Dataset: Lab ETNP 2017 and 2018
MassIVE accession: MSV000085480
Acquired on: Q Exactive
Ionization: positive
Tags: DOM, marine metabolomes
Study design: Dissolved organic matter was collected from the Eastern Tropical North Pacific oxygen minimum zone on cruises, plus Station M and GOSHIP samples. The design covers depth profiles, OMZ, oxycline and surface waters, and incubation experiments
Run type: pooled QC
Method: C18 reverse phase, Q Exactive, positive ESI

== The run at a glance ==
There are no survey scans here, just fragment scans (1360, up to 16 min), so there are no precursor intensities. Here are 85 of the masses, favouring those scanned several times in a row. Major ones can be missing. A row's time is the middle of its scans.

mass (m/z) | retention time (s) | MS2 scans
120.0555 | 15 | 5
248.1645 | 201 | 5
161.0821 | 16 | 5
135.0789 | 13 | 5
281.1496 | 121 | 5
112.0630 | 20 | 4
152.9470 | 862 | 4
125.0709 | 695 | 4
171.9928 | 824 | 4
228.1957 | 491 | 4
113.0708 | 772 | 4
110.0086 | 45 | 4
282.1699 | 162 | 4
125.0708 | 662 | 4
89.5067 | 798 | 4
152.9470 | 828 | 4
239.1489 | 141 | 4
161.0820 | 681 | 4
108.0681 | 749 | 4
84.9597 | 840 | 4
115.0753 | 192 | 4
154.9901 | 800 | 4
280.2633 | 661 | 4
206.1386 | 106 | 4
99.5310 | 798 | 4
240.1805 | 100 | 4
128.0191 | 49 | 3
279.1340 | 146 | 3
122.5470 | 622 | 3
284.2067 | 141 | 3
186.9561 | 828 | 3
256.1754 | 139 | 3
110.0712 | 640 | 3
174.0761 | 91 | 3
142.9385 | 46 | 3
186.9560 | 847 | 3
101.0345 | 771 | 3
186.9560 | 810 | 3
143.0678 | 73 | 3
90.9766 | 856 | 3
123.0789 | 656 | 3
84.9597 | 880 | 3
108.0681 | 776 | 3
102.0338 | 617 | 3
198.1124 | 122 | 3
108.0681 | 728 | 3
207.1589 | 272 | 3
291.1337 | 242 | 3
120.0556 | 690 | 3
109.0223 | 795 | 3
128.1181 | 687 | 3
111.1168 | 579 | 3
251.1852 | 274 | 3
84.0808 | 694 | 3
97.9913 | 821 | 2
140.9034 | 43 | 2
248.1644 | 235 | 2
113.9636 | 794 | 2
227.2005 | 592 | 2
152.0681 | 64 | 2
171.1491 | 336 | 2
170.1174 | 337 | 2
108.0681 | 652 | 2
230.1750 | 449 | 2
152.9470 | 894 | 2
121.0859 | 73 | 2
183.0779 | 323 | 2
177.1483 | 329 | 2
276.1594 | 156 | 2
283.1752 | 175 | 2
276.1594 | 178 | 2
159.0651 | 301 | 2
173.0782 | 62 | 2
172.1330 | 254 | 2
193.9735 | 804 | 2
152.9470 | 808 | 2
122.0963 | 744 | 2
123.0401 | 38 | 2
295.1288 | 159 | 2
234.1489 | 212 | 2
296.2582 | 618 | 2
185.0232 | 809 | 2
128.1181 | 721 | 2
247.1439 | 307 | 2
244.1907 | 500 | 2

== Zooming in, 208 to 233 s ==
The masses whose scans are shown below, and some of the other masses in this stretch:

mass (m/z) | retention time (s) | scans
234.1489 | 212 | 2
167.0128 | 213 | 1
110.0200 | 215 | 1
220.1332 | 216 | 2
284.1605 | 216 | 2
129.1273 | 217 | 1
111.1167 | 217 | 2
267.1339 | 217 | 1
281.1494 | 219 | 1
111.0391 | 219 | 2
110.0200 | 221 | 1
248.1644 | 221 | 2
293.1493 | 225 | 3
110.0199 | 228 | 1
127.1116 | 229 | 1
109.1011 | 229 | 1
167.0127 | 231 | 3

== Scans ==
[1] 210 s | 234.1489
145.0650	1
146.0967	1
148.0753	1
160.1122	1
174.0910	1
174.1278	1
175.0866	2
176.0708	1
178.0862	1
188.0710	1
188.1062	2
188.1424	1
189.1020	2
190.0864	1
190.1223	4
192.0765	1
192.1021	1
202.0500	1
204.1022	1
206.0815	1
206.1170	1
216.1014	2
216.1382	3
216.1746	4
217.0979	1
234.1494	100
Neutral losses: H2O to 216.1382, C2H4 to 206.1170, CH2O2 to 188.1424, C2H6O to 188.1062. Ion formula probably C14H20NO2+.

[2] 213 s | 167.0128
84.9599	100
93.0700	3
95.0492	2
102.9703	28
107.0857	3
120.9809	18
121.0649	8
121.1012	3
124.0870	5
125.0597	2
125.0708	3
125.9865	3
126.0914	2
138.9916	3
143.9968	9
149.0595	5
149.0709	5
Likely inorganic or metal-containing ion.

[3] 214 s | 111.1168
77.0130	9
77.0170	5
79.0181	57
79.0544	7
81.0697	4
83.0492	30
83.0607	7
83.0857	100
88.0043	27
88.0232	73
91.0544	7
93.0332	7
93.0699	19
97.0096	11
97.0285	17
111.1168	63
Neutral losses: C2H4 to 83.0857. Ion formula C8H15+; adduct and structure open.

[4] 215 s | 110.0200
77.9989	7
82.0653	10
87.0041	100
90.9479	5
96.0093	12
Likely inorganic or metal-containing ion. A better scan would help confirm this.

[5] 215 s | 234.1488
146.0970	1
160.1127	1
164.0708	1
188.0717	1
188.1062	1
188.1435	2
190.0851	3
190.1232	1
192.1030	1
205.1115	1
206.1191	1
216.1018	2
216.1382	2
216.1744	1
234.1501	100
Neutral losses: H2O to 216.1382, C3H6 to 192.1030, CH2O2 to 188.1435, C2H6O to 188.1062. Ion formula C14H20NO2+; adduct and structure open.

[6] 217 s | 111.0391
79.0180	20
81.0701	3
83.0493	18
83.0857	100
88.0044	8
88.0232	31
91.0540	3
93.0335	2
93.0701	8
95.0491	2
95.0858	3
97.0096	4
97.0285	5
Formula: undetermined. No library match.

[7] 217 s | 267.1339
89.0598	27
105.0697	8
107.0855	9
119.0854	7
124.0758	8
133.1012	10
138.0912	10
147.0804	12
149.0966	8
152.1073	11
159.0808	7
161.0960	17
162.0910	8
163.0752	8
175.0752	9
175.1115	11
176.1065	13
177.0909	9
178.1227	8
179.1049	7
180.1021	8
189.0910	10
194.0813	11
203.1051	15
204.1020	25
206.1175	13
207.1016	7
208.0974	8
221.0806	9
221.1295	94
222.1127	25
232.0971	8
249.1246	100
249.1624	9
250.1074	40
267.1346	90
Neutral losses: NH3 to 250.1074, H2O to 249.1246, CH3NO to 222.1127, CH2O2 to 221.1295. Ion C13H19N2O4+, likely [M+H]+ of C13H18N2O4; structure open.

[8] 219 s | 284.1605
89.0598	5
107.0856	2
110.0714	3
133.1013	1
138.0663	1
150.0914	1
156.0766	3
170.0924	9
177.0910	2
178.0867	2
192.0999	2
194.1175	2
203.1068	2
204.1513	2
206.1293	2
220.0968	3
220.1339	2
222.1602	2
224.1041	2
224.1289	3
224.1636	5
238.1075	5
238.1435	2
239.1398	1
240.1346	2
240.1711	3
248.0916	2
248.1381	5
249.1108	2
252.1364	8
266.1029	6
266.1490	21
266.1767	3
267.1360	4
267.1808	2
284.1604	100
Comes out with scan 7, and the two masses fit one molecule, C13H18N2O4, as [M+H]+ there and [M+NH4]+ here. So this ion is probably C13H22N3O4+.

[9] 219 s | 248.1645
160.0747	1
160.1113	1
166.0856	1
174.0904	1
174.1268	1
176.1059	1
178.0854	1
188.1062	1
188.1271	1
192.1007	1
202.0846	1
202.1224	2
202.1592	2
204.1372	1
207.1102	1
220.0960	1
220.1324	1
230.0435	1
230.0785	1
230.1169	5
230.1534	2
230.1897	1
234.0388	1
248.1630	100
Neutral losses: H2O to 230.1534, C2H4 to 220.1324, CH2O2 to 202.1592, C2H6O to 202.1224. Formula: undetermined. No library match.

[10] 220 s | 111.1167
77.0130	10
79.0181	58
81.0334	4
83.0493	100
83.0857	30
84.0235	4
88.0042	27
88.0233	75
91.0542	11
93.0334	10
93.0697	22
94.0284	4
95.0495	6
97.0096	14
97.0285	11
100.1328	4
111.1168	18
Neutral losses: C2H4 to 83.0857. Ion formula C8H15+; adduct and structure open.

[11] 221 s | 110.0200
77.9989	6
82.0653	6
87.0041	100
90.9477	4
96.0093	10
Likely inorganic or metal-containing ion. A better scan would help confirm this.

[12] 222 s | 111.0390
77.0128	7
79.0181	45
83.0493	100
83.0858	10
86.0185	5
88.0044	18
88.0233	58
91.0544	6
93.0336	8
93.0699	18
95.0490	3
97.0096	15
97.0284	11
Formula: undetermined. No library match.

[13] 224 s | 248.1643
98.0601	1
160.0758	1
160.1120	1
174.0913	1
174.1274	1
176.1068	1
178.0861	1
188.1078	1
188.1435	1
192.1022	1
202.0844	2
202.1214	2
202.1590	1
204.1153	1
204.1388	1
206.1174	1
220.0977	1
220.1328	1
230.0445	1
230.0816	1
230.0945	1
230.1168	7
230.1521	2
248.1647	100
Neutral losses: C3H6 to 206.1174, CH2O2 to 202.1590, C2H6O to 202.1214, C2H4O2 to 188.1435. Ion formula C15H22NO2+; adduct and structure open.

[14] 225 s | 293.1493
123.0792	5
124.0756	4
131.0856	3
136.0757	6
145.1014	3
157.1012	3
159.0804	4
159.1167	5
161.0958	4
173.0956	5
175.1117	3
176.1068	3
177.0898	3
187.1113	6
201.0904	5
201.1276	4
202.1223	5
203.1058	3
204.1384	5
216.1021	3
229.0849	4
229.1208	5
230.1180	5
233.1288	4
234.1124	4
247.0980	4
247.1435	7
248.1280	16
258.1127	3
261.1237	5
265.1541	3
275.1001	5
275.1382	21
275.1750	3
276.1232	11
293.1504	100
Neutral losses: NH3 to 276.1232, H2O to 275.1382, CH3NO to 248.1280, CH2O2 to 247.1435. Ion C15H21N2O4+, likely [M+H]+ of C15H20N2O4; structure open.
Chance of each structure for C15H20N2O4 [M+H]+:
  Bripiodionen, CC(C)C1OC(=C2C(=O)C(CC(N)=O)N=C2O)C=CC1C, p=0.06
  Epiderstatin, CC1CC(C)C(O)=NC1=CC(=O)CC1CC(=O)N=C(O)C1, p=0.05
  other, p=0.89

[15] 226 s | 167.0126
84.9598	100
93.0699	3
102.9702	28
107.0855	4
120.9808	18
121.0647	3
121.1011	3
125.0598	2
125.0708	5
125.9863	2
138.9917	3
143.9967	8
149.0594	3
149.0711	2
Likely inorganic or metal-containing ion.

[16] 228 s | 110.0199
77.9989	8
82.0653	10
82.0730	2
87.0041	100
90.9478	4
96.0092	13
Likely inorganic or metal-containing ion. A better scan would help confirm this.

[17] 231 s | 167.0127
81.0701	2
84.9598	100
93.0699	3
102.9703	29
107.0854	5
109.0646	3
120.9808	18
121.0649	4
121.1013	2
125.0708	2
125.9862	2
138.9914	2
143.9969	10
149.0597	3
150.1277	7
Likely inorganic or metal-containing ion.

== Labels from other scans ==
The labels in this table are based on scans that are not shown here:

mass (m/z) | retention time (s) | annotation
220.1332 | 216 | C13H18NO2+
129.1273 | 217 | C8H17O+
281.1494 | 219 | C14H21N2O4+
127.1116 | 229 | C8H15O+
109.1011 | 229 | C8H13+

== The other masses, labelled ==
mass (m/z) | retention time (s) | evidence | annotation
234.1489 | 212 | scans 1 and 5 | tentatively C14H20NO2+
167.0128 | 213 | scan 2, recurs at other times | probably an inorganic or metal-containing ion (perhaps background, or a peak's tail)
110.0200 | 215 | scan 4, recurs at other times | probably an inorganic or metal-containing ion (perhaps background, or a peak's tail)
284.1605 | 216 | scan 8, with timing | probably [M+NH4]+ of the molecule that gives 267.1339 (C13H18N2O4)
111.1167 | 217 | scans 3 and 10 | probably C8H15+
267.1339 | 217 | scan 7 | probably C13H18N2O4 [M+H]+
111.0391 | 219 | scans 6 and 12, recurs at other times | unknown (perhaps background, or a peak's tail)
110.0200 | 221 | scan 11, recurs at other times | probably an inorganic or metal-containing ion (perhaps background, or a peak's tail)
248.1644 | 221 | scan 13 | probably C15H22NO2+
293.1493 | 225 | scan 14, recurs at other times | probably C15H20N2O4 [M+H]+ (perhaps background, or a peak's tail)
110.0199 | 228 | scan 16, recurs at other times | probably an inorganic or metal-containing ion (perhaps background, or a peak's tail)
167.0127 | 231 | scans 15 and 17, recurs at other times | probably an inorganic or metal-containing ion (perhaps background, or a peak's tail)

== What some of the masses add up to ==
- At 217 s, 2 masses probably come from one molecule, C13H18N2O4: 267.1339 [M+H]+ and 284.1605 [M+NH4]+.